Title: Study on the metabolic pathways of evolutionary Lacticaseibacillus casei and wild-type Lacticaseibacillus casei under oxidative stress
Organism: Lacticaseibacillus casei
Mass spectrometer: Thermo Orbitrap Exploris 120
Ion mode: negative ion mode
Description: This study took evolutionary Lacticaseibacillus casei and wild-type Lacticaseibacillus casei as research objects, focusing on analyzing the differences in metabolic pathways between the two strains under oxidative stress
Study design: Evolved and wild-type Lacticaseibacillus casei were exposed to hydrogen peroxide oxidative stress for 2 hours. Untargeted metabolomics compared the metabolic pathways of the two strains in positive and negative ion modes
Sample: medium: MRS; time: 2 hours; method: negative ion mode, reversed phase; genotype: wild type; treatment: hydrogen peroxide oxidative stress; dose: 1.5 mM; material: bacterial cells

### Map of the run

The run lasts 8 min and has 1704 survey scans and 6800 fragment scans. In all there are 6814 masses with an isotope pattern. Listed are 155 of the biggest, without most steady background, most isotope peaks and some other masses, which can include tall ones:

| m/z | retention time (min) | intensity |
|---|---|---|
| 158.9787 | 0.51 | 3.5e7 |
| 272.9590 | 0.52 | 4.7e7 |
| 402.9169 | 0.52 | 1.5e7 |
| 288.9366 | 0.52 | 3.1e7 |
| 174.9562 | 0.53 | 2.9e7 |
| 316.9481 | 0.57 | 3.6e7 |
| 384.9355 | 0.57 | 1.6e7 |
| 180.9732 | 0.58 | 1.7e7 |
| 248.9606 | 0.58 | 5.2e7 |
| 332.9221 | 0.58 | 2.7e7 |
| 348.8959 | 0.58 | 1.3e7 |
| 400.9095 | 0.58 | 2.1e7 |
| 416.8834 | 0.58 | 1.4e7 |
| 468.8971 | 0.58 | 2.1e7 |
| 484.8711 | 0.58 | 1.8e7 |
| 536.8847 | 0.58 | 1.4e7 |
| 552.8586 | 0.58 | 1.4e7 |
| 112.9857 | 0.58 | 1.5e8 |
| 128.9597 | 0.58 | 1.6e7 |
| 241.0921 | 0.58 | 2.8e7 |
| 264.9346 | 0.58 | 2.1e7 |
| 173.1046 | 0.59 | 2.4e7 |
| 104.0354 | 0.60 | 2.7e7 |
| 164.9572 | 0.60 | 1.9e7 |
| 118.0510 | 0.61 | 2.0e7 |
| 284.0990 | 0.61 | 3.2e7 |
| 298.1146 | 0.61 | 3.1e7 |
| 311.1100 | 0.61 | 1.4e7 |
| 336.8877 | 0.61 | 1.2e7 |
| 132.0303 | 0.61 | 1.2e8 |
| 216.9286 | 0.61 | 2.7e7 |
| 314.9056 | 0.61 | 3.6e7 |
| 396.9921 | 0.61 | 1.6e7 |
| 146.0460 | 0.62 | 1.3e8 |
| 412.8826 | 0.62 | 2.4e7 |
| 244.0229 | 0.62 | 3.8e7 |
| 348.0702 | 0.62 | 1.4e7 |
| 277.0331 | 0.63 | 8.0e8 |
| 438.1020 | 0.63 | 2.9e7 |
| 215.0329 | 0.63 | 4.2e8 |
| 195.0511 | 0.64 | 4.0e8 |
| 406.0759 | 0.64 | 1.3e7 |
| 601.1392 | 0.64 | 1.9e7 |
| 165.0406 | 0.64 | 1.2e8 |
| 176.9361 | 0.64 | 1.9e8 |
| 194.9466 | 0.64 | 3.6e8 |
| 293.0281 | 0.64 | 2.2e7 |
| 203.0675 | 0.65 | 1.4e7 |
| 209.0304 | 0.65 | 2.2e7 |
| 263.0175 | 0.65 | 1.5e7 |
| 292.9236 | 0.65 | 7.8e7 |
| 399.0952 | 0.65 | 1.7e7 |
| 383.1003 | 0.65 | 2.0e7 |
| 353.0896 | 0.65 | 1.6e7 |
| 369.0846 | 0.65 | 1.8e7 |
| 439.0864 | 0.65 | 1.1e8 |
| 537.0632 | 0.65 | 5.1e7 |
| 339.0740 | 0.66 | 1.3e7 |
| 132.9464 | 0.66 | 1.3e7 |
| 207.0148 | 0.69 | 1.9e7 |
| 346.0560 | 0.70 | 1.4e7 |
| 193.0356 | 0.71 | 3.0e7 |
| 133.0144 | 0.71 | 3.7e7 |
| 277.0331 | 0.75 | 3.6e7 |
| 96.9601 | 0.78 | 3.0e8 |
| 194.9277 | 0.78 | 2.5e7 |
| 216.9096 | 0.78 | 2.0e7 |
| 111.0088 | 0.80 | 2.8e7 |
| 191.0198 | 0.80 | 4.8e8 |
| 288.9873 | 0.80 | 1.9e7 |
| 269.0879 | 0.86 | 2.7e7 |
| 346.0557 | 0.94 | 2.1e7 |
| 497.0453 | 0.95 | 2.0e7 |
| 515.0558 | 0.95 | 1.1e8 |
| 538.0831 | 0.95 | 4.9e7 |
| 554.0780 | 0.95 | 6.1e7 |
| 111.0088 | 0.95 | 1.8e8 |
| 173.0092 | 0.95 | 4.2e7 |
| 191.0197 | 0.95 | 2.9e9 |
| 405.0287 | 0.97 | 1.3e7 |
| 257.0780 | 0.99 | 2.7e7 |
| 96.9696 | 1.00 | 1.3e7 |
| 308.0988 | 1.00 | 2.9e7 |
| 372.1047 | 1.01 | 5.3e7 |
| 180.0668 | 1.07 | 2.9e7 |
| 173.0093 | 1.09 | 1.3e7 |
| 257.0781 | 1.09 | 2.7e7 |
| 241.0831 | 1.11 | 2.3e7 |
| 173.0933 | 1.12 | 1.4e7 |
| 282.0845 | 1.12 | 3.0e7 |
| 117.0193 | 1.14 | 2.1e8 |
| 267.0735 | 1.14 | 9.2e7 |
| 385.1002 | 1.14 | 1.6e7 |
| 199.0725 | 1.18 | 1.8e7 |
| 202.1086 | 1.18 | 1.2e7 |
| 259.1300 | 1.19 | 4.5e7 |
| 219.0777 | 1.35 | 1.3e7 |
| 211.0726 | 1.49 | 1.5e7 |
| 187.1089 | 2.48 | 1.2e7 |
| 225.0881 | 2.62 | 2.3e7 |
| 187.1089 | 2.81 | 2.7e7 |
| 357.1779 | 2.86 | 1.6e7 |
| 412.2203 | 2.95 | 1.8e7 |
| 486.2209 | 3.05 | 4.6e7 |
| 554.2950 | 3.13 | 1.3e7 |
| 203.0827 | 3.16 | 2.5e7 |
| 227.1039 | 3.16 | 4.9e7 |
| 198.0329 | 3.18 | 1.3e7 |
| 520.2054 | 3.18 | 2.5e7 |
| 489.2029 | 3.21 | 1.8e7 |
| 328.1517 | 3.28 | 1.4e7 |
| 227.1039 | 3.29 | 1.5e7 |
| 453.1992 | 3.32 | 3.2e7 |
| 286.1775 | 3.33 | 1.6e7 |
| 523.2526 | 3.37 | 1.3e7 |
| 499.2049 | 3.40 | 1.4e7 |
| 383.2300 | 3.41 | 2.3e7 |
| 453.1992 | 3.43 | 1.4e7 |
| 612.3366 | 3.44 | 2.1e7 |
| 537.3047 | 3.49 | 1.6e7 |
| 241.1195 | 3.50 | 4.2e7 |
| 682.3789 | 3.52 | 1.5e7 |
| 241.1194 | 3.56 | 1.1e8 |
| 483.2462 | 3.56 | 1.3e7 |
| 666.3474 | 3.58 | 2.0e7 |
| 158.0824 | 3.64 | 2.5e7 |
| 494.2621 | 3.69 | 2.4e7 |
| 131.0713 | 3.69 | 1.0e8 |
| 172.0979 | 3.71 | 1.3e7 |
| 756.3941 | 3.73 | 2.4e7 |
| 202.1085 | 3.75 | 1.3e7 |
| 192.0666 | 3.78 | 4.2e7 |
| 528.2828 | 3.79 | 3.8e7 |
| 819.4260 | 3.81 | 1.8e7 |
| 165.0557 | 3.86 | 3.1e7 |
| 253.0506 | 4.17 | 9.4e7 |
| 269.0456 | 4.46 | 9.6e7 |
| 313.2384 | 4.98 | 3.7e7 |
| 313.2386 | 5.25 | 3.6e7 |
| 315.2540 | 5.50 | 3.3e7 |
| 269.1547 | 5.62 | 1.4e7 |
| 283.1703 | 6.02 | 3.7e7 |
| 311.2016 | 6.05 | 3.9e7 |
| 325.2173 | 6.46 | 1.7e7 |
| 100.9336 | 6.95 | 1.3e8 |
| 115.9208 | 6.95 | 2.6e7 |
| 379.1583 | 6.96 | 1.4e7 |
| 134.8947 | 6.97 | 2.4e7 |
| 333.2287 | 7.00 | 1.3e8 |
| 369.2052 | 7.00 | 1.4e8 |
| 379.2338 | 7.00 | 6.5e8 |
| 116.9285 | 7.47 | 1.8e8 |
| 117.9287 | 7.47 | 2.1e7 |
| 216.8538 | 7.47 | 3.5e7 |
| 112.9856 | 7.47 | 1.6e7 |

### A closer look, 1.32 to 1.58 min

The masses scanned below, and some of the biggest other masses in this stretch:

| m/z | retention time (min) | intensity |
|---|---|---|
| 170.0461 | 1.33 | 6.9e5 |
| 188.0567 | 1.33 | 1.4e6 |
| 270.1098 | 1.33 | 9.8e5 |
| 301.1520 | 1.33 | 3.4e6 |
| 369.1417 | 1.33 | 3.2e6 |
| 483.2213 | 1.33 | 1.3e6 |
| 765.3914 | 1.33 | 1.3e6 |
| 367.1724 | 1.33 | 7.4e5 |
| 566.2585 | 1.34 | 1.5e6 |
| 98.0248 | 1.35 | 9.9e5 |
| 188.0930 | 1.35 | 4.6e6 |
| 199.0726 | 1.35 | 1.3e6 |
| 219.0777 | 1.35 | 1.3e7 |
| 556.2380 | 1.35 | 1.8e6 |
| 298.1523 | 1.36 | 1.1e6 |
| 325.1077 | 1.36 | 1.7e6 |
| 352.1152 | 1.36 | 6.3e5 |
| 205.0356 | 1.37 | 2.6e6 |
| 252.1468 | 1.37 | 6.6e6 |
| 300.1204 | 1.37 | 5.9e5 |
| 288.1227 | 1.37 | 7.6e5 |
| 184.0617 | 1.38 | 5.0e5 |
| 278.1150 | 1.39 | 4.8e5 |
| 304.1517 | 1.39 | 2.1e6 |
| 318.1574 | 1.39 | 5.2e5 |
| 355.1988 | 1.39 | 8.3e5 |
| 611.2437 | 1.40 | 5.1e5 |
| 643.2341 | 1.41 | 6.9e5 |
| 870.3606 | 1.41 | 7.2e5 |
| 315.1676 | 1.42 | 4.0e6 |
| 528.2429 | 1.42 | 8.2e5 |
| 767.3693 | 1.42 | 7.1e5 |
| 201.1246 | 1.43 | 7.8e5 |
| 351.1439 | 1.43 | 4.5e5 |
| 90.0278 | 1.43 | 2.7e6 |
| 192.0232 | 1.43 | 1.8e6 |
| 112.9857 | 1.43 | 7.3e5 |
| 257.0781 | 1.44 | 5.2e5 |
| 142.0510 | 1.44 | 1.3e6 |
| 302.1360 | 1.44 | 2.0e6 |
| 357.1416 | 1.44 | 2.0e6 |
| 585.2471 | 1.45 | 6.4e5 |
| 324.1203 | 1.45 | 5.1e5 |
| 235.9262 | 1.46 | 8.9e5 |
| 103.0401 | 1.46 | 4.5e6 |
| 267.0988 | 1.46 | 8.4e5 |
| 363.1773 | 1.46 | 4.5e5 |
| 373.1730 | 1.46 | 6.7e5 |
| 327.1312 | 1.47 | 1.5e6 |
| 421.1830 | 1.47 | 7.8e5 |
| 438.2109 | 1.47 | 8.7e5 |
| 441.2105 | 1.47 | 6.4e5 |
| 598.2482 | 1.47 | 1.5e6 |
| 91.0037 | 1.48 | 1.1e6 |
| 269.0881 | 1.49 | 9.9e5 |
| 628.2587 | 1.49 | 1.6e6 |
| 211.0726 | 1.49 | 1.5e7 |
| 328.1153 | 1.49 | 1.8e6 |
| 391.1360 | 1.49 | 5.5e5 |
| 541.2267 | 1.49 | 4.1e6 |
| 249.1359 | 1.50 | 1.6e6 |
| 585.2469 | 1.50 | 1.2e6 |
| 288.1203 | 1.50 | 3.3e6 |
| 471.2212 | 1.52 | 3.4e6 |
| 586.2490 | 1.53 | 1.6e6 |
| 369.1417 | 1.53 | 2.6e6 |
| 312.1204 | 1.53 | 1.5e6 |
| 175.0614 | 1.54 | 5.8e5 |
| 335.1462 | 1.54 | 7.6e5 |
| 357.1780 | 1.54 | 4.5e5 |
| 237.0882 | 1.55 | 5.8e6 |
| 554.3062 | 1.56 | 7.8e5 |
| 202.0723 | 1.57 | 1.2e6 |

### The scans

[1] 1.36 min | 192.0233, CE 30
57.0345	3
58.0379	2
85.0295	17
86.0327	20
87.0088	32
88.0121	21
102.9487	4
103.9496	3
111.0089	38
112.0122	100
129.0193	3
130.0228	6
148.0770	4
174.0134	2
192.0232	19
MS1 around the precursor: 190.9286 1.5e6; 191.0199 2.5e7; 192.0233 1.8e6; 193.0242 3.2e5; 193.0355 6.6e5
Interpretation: Ion formula C6H7O7-; adduct and structure open. The selected precursor is its M+1 isotope peak.

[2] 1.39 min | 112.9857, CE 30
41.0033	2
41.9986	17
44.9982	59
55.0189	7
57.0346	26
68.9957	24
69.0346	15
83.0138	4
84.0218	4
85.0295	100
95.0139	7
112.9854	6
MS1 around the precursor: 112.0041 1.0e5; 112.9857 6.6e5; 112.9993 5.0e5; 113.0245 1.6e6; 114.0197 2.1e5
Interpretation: Tentative composition C2F3O2-. Much of the strong signal is not assigned to this ion. The spectrum may be mixed.

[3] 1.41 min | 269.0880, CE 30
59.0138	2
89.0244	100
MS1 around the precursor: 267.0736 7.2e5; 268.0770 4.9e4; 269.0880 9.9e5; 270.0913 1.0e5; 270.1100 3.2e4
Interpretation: Ion formula C9H17O9-; adduct and structure open.
Peak assignments:
m/z 89.0244 C3H5O3- (loss of C6H12O6)

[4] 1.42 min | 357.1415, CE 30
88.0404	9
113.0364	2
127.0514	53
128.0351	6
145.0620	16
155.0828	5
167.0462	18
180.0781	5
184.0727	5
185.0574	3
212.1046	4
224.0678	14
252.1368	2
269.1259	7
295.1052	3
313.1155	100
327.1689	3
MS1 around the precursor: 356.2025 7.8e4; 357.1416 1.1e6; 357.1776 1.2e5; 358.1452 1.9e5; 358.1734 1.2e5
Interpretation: C14H21N4O7-; most likely C14H22N4O7 as [M-H]-. No structure assigned.
Candidates for C14H22N4O7 [M-H]-, with the chance of each:
CC(NC(=O)C(NC(=O)CNC(=O)C1CCC(=O)N1)C(C)O)C(=O)O (in silico), p=0.14
CC(NC(=O)CNC(=O)C(NC(=O)C1CCC(=O)N1)C(C)O)C(=O)O (in silico), p=0.03
something else, p=0.83
Peak assignments:
m/z 88.0404 C3H6NO2-
m/z 127.0514 C5H7N2O2-
m/z 128.0351 C5H6NO3-
m/z 145.0620 C5H9N2O3-
m/z 155.0828 C7H11N2O2-
m/z 167.0462 C7H7N2O3- (loss of C7H14N2O4)
m/z 180.0781 C8H10N3O2- (loss of C6H11NO5)
m/z 184.0727 C7H10N3O3- (loss of C7H11NO4)
m/z 224.0678 C9H10N3O4- (loss of C5H11NO3)
m/z 269.1259 C11H17N4O4- (loss of C3H4O3)
m/z 313.1155 C12H17N4O6- (loss of C2H4O)

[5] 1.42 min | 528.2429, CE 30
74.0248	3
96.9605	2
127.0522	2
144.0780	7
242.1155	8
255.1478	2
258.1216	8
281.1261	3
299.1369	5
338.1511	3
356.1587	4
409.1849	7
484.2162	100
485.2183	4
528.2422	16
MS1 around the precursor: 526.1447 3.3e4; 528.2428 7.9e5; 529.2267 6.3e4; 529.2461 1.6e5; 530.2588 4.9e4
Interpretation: C21H34N7O9-; most likely C21H35N7O9 as [M-H]-. No structure assigned.
Peak assignments:
m/z 144.0780 C5H10N3O2-
m/z 258.1216 C9H16N5O4-
m/z 299.1369 C12H19N4O5-
m/z 409.1849 C17H25N6O6- (loss of C4H9NO3)
m/z 484.2162 C19H30N7O8- (loss of C2H4O)
m/z 528.2422 C21H34N7O9- precursor

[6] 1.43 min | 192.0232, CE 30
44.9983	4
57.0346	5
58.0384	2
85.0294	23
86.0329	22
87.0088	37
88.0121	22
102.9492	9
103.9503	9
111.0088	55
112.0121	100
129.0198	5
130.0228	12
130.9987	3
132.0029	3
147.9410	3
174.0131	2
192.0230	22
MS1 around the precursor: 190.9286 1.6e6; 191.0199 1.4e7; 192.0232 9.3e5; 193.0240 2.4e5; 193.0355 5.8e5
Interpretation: Ion formula C6H7O7-; adduct and structure open. The selected precursor is its M+1 isotope peak.

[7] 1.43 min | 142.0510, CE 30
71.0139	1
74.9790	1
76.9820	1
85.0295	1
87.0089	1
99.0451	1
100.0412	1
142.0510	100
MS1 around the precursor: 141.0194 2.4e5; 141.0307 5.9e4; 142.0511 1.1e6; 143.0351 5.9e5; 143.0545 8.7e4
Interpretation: C6H8NO3-; most likely C6H9NO3 as [M-H]-. No structure assigned.
Peak assignments:
m/z 71.0139 C3H3O2- (loss of C3H5NO)
m/z 85.0295 C4H5O2- (loss of C2H3NO)
m/z 87.0089 C3H3O3- (loss of C3H5N)
m/z 99.0451 C5H7O2- (loss of HNCO)
m/z 100.0412 C4H6NO2- (loss of C2H2O)
m/z 142.0510 C6H8NO3- precursor

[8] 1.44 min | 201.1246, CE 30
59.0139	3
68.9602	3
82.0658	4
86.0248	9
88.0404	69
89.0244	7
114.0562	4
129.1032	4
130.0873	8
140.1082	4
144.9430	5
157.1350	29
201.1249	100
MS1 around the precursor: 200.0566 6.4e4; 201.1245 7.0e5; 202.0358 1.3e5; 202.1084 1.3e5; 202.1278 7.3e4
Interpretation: [M-H]- of C9H18N2O3; probably Ala-Leu, CC(C)CC(NC(=O)C(C)N)C(=O)O or a near isomer.
Peak assignments:
m/z 59.0139 C2H3O2- (loss of C7H14N2O)
m/z 82.0658 C5H8N- (loss of C4H9NO3)
m/z 86.0248 C3H4NO2- (loss of C6H13NO)
m/z 88.0404 C3H6NO2- (loss of C6H11NO)
m/z 89.0244 C3H5O3- (loss of C6H12N2)
m/z 114.0562 C5H8NO2- (loss of C4H9NO)
m/z 129.1032 C6H13N2O- (loss of C3H4O2)
m/z 130.0873 C6H12NO2- (loss of C3H5NO)
m/z 140.1082 C8H14NO- (loss of CH3NO2)
m/z 157.1350 C8H17N2O- (loss of CO2)
m/z 201.1249 C9H17N2O3- precursor

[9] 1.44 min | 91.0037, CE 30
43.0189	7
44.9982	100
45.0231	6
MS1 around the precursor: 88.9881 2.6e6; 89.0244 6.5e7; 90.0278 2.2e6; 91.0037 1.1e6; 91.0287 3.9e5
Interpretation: Ion formula C2H3O4-; adduct and structure open. This scan alone may not settle the call.
Peak assignments:
m/z 44.9982 CHO2- (loss of CH2O2)

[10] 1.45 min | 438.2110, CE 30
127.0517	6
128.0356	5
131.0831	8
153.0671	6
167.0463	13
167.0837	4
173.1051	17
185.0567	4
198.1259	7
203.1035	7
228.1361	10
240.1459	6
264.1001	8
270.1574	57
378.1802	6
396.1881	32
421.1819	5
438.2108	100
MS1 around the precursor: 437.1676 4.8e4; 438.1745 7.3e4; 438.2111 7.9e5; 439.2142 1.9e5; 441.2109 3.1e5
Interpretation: Ion formula C18H28N7O6-; adduct and structure open.
Peak assignments:
m/z 127.0517 C5H7N2O2-
m/z 128.0356 C5H6NO3-
m/z 131.0831 C5H11N2O2-
m/z 153.0671 C7H9N2O2-
m/z 167.0463 C7H7N2O3-
m/z 173.1051 C6H13N4O2-
m/z 185.0567 C7H9N2O4-
m/z 203.1035 C8H15N2O4-
m/z 228.1361 C10H18N3O3-
m/z 270.1574 C11H20N5O3- (loss of C7H8N2O3)
m/z 396.1881 C17H26N5O6- (loss of CH2N2)
m/z 438.2108 C18H28N7O6- precursor

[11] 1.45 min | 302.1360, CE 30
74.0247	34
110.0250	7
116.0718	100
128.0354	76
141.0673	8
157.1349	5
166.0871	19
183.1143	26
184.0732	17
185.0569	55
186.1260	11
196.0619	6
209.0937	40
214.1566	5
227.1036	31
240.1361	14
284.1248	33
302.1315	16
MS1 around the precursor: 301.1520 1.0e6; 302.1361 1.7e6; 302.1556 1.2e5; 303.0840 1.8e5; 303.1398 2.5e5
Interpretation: [M-H]- of C12H21N3O6; a weak lead is Gly-Glu-Val, CC(C)C(NC(=O)C(CCC(=O)O)NC(=O)CN)C(=O)O or something close to it.
Peak assignments:
m/z 74.0247 C2H4NO2-
m/z 110.0250 C5H4NO2- (loss of C7H16N2O4)
m/z 116.0718 C5H10NO2- (loss of C7H10N2O4)
m/z 128.0354 C5H6NO3- (loss of C7H14N2O3)
m/z 141.0673 C6H9N2O2- (loss of C6H11NO4)
m/z 157.1349 C8H17N2O- (loss of C4H3NO5)
m/z 166.0871 C9H12NO2- (loss of C3H8N2O4)
m/z 183.1143 C9H15N2O2- (loss of C3H5NO4)
m/z 184.0732 C7H10N3O3- (loss of C5H10O3)
m/z 185.0569 C7H9N2O4- (loss of C5H11NO2)
m/z 196.0619 C9H10NO4- (loss of C3H10N2O2)
m/z 209.0937 C10H13N2O3- (loss of C2H7NO3)
m/z 214.1566 C10H20N3O2- (loss of C2O4)
m/z 227.1036 C10H15N2O4- (loss of C2H5NO2)
m/z 240.1361 C11H18N3O3- (loss of CH2O3)
m/z 284.1248 C12H18N3O5- (loss of H2O)

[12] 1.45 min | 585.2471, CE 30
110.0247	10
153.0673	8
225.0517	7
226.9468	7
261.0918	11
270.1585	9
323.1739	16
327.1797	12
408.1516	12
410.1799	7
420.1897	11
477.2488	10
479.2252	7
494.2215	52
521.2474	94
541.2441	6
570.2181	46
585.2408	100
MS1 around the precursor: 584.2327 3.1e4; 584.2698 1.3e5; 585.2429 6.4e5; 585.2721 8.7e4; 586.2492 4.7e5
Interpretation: Low-mass fragments fit 153.0673 C7H9N2O2-, 110.0247 C5H4NO2-.

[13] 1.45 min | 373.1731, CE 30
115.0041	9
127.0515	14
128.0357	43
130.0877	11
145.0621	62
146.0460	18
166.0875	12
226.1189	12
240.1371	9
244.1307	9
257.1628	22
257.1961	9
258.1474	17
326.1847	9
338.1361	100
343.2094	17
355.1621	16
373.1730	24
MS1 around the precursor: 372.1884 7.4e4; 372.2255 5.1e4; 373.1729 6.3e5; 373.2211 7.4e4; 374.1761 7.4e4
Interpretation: C15H25N4O7-; most likely C15H26N4O7 as [M-H]-. No structure assigned.
Candidates for C15H26N4O7 [M-H]-, with the chance of each:
Asp-Ile-Gln, CCC(C)C(NC(=O)C(N)CC(=O)O)C(=O)NC(CCC(N)=O)C(=O)O, p=0.19
Asp-Leu-Gln, CC(C)CC(NC(=O)C(N)CC(=O)O)C(=O)NC(CCC(N)=O)C(=O)O, p=0.12
something else, p=0.69
Peak assignments:
m/z 115.0041 C4H3O4-
m/z 127.0515 C5H7N2O2-
m/z 128.0357 C5H6NO3-
m/z 130.0877 C6H12NO2-
m/z 145.0621 C5H9N2O3-
m/z 146.0460 C5H8NO4-
m/z 166.0875 C9H12NO2-
m/z 226.1189 C10H16N3O3- (loss of C5H9NO4)
m/z 244.1307 C10H18N3O4- (loss of C5H7NO3)
m/z 257.1628 C11H21N4O3- (loss of C4H4O4)
m/z 338.1361 C15H20N3O6- (loss of H2O + NH3)
m/z 355.1621 C15H23N4O6- (loss of H2O)
m/z 373.1730 C15H25N4O7- precursor

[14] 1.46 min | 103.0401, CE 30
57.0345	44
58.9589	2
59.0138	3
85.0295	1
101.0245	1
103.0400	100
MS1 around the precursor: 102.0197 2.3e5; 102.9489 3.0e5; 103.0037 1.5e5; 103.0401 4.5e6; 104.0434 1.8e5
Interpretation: Ion formula C4H7O3-; adduct and structure open.
Peak assignments:
m/z 57.0345 C3H5O- (loss of CH2O2)
m/z 59.0138 C2H3O2- (loss of C2H4O)
m/z 103.0400 C4H7O3- precursor

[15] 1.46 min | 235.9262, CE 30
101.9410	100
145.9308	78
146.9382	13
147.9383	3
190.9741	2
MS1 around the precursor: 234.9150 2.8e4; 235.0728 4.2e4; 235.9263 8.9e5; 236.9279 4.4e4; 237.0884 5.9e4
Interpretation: Reads as inorganic or metal-containing ion.

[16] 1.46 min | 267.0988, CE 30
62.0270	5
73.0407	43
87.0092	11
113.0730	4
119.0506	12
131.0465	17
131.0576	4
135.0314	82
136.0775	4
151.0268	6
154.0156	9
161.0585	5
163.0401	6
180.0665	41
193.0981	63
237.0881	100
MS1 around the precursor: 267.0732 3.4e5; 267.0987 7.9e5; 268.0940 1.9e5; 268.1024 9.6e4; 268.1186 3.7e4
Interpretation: Ion formula C12H15N2O5-; adduct and structure open. Possibly formed in the source.
Peak assignments:
m/z 73.0407 C2H5N2O- (loss of C10H10O4)
m/z 87.0092 C3H3O3- (loss of C9H12N2O2)
m/z 119.0506 C8H7O- (loss of C4H8N2O4)
m/z 131.0465 C4H7N2O3- (loss of C8H8O2)
m/z 136.0775 C8H10NO- (loss of C4H5NO4)
m/z 154.0156 C6H4NO4- (loss of C6H11NO)
m/z 163.0401 C9H7O3- (loss of C3H8N2O2)
m/z 180.0665 C9H10NO3- (loss of C3H5NO2)
m/z 193.0981 C10H13N2O2- (loss of C2H2O3)
m/z 237.0881 C11H13N2O4- (loss of CH2O)

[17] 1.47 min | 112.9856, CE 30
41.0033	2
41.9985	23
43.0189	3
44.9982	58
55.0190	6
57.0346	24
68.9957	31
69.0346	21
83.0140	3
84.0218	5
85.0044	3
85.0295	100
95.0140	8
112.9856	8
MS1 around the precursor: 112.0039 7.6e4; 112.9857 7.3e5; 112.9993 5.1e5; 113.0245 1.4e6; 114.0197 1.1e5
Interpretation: Ion formula C2F3O2-; adduct and structure open. Much of the strong signal is not assigned to this ion. The spectrum may be mixed.

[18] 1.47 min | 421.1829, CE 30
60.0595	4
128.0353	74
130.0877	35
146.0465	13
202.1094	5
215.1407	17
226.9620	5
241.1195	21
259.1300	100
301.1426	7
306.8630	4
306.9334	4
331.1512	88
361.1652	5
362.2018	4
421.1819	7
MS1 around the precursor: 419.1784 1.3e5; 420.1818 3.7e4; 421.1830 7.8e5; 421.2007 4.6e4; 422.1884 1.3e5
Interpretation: C17H29N2O10-; most likely C17H30N2O10 as [M-H]-. No structure assigned. Likely class: Carboxylic acids and derivatives.
Candidates for C17H30N2O10 [M-H]-, with the chance of each:
N-Fructosyl isoleucylglutamate, CCC(C)C(NCC1(O)OCC(O)C(O)C1O)C(=O)NC(CCC(=O)O)C(=O)O, p=0.09
CC(C)CC(NCC(=O)C(O)C(O)C(O)CO)C(=O)NC(CCC(=O)O)C(=O)O (in silico), p=0.06
CCC(C)C(NCC(=O)C(O)C(O)C(O)CO)C(=O)NC(CCC(=O)O)C(=O)O (in silico), p=0.04
CCC(C)C(NC1(CO)OCC(O)C(O)C1O)C(=O)NC(CCC(=O)O)C(=O)O, p=0.04
something else, p=0.77
Peak assignments:
m/z 128.0353 C5H6NO3-
m/z 130.0877 C6H12NO2-
m/z 146.0465 C5H8NO4-
m/z 202.1094 C9H16NO4-
m/z 215.1407 C10H19N2O3-
m/z 241.1195 C11H17N2O4- (loss of C6H12O6)
m/z 259.1300 C11H19N2O5- (loss of C6H10O5)
m/z 331.1512 C14H23N2O7- (loss of C3H6O3)
m/z 421.1819 C17H29N2O10- precursor

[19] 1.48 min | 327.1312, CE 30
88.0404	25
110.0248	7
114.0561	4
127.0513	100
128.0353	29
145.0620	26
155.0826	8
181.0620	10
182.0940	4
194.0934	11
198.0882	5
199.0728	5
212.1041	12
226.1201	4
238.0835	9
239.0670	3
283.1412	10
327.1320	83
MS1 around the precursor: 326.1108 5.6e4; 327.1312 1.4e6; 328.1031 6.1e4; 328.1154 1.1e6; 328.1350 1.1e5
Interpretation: C13H19N4O6-; most likely C13H20N4O6 as [M-H]-. No structure assigned.
Peak assignments:
m/z 88.0404 C3H6NO2-
m/z 110.0248 C5H4NO2-
m/z 127.0513 C5H7N2O2-
m/z 128.0353 C5H6NO3- (loss of C8H13N3O3)
m/z 145.0620 C5H9N2O3- (loss of C8H10N2O3)
m/z 155.0826 C7H11N2O2- (loss of C6H8N2O4)
m/z 181.0620 C8H9N2O3- (loss of C5H10N2O3)
m/z 194.0934 C9H12N3O2- (loss of C4H7NO4)
m/z 198.0882 C8H12N3O3- (loss of C5H7NO3)
m/z 199.0728 C8H11N2O4- (loss of C5H8N2O2)
m/z 212.1041 C9H14N3O3- (loss of C4H5NO3)
m/z 226.1201 C10H16N3O3- (loss of C3H3NO3)
m/z 238.0835 C10H12N3O4- (loss of C3H7NO2)
m/z 283.1412 C12H19N4O4- (loss of CO2)
m/z 327.1320 C13H19N4O6- precursor

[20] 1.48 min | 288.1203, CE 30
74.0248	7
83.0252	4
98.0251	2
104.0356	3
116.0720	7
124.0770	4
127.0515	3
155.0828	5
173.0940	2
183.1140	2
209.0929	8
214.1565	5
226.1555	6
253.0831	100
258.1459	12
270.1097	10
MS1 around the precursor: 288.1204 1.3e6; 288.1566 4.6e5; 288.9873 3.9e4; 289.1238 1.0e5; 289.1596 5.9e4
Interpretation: [M-H]- of C11H19N3O6; a weak lead is Asp-Gly-Val, CC(C)C(NC(=O)CNC(=O)C(N)CC(=O)O)C(=O)O or something close to it. Likely class: Polypeptides.
Peak assignments:
m/z 74.0248 C2H4NO2-
m/z 116.0720 C5H10NO2- (loss of C6H8N2O4)
m/z 155.0828 C7H11N2O2- (loss of C4H7NO4)
m/z 209.0929 C10H13N2O3- (loss of CH5NO3)
m/z 253.0831 C11H13N2O5- (loss of H2O + NH3)
m/z 270.1097 C11H16N3O5- (loss of H2O)

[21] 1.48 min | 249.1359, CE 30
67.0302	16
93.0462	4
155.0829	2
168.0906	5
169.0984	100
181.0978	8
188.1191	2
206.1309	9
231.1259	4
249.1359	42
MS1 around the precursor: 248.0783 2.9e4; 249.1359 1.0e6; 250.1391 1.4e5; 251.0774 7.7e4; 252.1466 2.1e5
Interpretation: [M-H]- of C12H18N4O2; a weak lead is Cyclo(histidyl-leucyl), CC(C)CC1NC(=O)C(Cc2cnc[nH]2)NC1=O or something close to it.
Peak assignments:
m/z 67.0302 C3H3N2- (loss of C9H14N2O2)
m/z 169.0984 C8H13N2O2- (loss of C4H4N2)
m/z 181.0978 C9H13N2O2- (loss of C3H4N2)
m/z 206.1309 C11H16N3O- (loss of HNCO)
m/z 249.1359 C12H17N4O2- precursor

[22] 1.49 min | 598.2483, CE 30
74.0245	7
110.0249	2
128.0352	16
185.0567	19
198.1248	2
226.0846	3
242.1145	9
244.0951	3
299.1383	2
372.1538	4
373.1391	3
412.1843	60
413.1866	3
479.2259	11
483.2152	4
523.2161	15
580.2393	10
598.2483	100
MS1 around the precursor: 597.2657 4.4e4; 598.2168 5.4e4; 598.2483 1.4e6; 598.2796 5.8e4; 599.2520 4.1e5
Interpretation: Ion formula C24H36N7O11-; adduct and structure open.
Peak assignments:
m/z 74.0245 C2H4NO2-
m/z 128.0352 C5H6NO3-
m/z 185.0567 C7H9N2O4-
m/z 198.1248 C9H16N3O2-
m/z 226.0846 C10H8N7-
m/z 242.1145 C10H16N3O4-
m/z 244.0951 C10H10N7O-
m/z 412.1843 C17H26N5O7- (loss of C7H10N2O4)
m/z 523.2161 C22H31N6O9- (loss of C2H5NO2)
m/z 598.2483 C24H36N7O11- precursor

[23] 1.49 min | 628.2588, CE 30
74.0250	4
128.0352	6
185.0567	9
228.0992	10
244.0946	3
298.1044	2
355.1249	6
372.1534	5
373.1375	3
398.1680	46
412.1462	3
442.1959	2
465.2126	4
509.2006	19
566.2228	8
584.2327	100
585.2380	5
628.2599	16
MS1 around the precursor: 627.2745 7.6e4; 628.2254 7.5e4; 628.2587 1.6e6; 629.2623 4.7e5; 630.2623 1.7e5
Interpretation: C25H38N7O12-; most likely C25H39N7O12 as [M-H]-. No structure assigned.
Peak assignments:
m/z 128.0352 C5H6NO3-
m/z 185.0567 C7H9N2O4-
m/z 228.0992 C9H14N3O4-
m/z 355.1249 C13H23O11-
m/z 372.1534 C14H22N5O7-
m/z 509.2006 C21H29N6O9- (loss of C4H9NO3)
m/z 566.2228 C23H32N7O10- (loss of C2H6O2)
m/z 584.2327 C23H34N7O11- (loss of C2H4O)
m/z 628.2599 C25H38N7O12- precursor

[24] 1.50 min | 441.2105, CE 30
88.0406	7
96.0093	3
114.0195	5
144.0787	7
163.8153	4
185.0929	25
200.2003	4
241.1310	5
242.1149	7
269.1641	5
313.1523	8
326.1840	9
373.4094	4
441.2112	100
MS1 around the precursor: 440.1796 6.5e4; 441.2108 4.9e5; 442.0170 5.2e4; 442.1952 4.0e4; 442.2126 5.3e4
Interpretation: C18H29N6O7-; most likely C18H30N6O7 as [M-H]-. No structure assigned. This scan alone may not settle the call.
Peak assignments:
m/z 88.0406 C3H6NO2-
m/z 96.0093 C4H2NO2-
m/z 114.0195 C4H4NO3-
m/z 144.0787 C5H10N3O2-
m/z 185.0929 C8H13N2O3-
m/z 241.1310 C10H17N4O3-
m/z 242.1149 C10H16N3O4- (loss of C8H13N3O3)
m/z 313.1523 C13H21N4O5- (loss of C5H8N2O2)
m/z 326.1840 C14H24N5O4- (loss of C4H5NO3)
m/z 441.2112 C18H29N6O7- precursor

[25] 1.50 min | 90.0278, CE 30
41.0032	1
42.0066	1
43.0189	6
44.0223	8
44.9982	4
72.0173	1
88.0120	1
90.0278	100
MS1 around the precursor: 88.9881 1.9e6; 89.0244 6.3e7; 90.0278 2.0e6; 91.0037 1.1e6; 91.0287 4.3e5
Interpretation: Ion formula C3H5O3-; adduct and structure open. The selected precursor is its M+1 isotope peak.

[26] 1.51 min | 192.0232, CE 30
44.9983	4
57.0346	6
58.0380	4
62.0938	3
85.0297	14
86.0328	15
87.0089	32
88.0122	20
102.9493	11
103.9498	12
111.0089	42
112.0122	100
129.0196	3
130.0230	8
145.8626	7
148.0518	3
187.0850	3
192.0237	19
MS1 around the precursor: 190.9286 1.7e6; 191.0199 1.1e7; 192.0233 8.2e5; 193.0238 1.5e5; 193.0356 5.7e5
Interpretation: Ion formula C6H7O7-; adduct and structure open. The selected precursor is its M+1 isotope peak.

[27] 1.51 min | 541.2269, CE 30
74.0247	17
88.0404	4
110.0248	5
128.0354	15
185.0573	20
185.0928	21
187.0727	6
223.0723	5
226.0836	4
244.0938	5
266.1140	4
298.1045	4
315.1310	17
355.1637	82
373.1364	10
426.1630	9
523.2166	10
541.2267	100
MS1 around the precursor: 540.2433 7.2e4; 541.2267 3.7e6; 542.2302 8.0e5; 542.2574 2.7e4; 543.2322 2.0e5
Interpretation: Ion formula C22H33N6O10-; adduct and structure open.
Peak assignments:
m/z 74.0247 C2H4NO2-
m/z 88.0404 C3H6NO2-
m/z 110.0248 C5H4NO2-
m/z 128.0354 C5H6NO3-
m/z 185.0928 C8H13N2O3-
m/z 187.0727 C7H11N2O4-
m/z 223.0723 C10H11N2O4-
m/z 226.0836 C9H12N3O4-
m/z 244.0938 C9H14N3O5-
m/z 266.1140 C12H16N3O4-
m/z 298.1045 C12H16N3O6-
m/z 315.1310 C12H19N4O6-
m/z 355.1637 C17H25NO7-•
m/z 373.1364 C14H21N4O8- (loss of C8H12N2O2)
m/z 426.1630 C17H24N5O8- (loss of C5H9NO2)
m/z 523.2166 C22H31N6O9- (loss of H2O)
m/z 541.2267 C22H33N6O10- precursor

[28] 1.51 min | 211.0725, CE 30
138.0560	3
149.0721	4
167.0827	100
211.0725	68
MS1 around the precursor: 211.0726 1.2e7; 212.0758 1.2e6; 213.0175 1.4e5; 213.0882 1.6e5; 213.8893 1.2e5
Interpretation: C9H11N2O4-; most likely C9H12N2O4 as [M-H]-. No structure assigned.
Peak assignments:
m/z 149.0721 C8H9N2O- (loss of CH2O3)
m/z 167.0827 C8H11N2O2- (loss of CO2)
m/z 211.0725 C9H11N2O4- precursor

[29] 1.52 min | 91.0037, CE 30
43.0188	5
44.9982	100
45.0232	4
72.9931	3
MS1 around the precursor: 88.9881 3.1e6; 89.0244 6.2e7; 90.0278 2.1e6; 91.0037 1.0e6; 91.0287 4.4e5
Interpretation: Ion formula C2H3O4-; adduct and structure open. This scan alone may not settle the call.
Peak assignments:
m/z 44.9982 CHO2- (loss of CH2O2)

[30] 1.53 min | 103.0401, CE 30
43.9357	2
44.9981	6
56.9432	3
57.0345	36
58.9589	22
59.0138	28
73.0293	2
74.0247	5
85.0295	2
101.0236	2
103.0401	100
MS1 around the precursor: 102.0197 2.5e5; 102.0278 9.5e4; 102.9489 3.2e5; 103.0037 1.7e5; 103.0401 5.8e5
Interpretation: Ion formula C4H7O3-; adduct and structure open. This scan alone may not settle the call.
Peak assignments:
m/z 44.9981 CHO2- (loss of C3H6O)
m/z 57.0345 C3H5O- (loss of CH2O2)
m/z 59.0138 C2H3O2- (loss of C2H4O)
m/z 73.0293 C3H5O2- (loss of CH2O)
m/z 85.0295 C4H5O2- (loss of H2O)
m/z 103.0401 C4H7O3- precursor

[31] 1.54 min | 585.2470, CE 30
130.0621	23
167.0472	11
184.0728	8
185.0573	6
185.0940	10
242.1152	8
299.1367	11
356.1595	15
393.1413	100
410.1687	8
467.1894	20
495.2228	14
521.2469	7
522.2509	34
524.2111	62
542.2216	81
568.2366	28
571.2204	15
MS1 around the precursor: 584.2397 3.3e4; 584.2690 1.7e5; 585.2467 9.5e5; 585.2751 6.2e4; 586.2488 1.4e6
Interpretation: No annotation.

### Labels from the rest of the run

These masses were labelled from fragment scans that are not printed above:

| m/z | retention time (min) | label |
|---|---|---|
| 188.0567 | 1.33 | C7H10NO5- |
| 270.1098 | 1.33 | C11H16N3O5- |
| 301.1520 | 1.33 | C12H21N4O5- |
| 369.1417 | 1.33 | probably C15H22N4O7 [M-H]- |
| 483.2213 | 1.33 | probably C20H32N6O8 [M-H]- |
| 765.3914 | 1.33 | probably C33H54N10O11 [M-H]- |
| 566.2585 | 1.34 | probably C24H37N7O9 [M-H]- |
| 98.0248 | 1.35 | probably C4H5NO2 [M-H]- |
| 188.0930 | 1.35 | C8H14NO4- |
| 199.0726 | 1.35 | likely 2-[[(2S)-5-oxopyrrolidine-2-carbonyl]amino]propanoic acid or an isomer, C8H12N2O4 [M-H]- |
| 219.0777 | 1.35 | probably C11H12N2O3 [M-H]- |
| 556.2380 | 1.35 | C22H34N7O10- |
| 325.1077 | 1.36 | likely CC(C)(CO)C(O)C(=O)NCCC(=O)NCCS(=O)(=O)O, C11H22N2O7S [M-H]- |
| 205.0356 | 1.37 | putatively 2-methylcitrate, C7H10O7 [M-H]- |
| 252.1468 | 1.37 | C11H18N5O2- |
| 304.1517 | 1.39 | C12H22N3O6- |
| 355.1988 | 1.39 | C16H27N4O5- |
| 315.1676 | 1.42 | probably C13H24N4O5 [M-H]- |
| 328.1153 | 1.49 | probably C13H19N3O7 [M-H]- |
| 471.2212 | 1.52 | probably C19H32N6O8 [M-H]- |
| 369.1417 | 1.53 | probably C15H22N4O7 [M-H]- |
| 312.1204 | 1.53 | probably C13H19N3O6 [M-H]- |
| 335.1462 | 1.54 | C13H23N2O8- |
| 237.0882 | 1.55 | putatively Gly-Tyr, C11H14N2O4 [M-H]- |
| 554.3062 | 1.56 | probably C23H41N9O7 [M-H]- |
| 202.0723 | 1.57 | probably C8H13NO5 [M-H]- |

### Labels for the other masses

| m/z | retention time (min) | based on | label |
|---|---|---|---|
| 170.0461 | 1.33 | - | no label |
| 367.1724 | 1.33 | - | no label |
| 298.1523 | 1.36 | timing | probably [M+HCOO]- of the molecule that gives 252.1468 (C11H19N5O2) |
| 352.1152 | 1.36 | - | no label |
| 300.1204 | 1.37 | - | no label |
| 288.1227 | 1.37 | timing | probably [M+Cl]- of the molecule that gives 252.1468 (C11H19N5O2) |
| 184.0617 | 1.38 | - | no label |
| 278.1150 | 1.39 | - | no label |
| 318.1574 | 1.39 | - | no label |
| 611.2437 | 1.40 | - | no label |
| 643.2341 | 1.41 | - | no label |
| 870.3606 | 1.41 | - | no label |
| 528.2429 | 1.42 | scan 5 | probably C21H35N7O9 [M-H]- |
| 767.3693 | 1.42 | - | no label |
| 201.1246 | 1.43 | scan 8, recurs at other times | likely Ala-Leu or an isomer, C9H18N2O3 [M-H]- (perhaps background, or a peak's tail) |
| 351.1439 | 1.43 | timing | probably [M+Cl]- of the molecule that gives 315.1676 (C13H24N4O5) |
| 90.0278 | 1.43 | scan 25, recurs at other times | perhaps an isotope peak of C3H5O3- (perhaps background, or a peak's tail) |
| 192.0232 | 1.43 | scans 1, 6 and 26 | perhaps an isotope peak of C6H7O7- |
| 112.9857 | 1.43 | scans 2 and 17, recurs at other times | tentatively C2F3O2- (the spectrum may be mixed) (perhaps background, or a peak's tail) |
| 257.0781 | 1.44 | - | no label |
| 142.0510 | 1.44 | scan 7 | probably C6H9NO3 [M-H]- |
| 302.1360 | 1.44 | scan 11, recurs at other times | tentatively Gly-Glu-Val or an isomer, C12H21N3O6 [M-H]- (perhaps background, or a peak's tail) |
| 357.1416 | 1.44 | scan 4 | probably C14H22N4O7 [M-H]- |
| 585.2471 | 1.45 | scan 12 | no label |
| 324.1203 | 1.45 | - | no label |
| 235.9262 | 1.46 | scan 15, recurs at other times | probably an inorganic or metal-containing ion (perhaps background, or a peak's tail) |
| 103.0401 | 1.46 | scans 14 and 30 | C4H7O3- |
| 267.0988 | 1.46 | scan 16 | C12H15N2O5- |
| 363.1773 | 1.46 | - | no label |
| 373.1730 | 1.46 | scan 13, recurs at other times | probably C15H26N4O7 [M-H]- (perhaps background, or a peak's tail) |
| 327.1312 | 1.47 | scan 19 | probably C13H20N4O6 [M-H]- |
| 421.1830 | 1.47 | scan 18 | probably C17H30N2O10 [M-H]- |
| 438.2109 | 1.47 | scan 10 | C18H28N7O6- |
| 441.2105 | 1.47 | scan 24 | probably C18H30N6O7 [M-H]- |
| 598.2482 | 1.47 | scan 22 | C24H36N7O11- |
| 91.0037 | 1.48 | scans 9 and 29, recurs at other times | probably C2H3O4- (perhaps background, or a peak's tail) |
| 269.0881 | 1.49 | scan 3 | C9H17O9- |
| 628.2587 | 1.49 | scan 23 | probably C25H39N7O12 [M-H]- |
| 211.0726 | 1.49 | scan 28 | probably C9H12N2O4 [M-H]- |
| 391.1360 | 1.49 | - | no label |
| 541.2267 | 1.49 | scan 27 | C22H33N6O10- |
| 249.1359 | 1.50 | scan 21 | tentatively Cyclo(histidyl-leucyl) or an isomer, C12H18N4O2 [M-H]- |
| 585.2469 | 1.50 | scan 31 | no label |
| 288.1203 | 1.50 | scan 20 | tentatively Asp-Gly-Val or an isomer, C11H19N3O6 [M-H]- |
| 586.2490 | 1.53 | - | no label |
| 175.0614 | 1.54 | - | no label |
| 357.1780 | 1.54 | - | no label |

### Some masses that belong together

- At 1.37 min, 3 masses probably come from one molecule, C11H19N5O2: 252.1468 [M-H]-, 298.1523 [M+HCOO]- and 288.1227 [M+Cl]-.
- At 1.42 min, 2 masses probably come from one molecule, C13H24N4O5: 315.1676 [M-H]- and 351.1439 [M+Cl]-.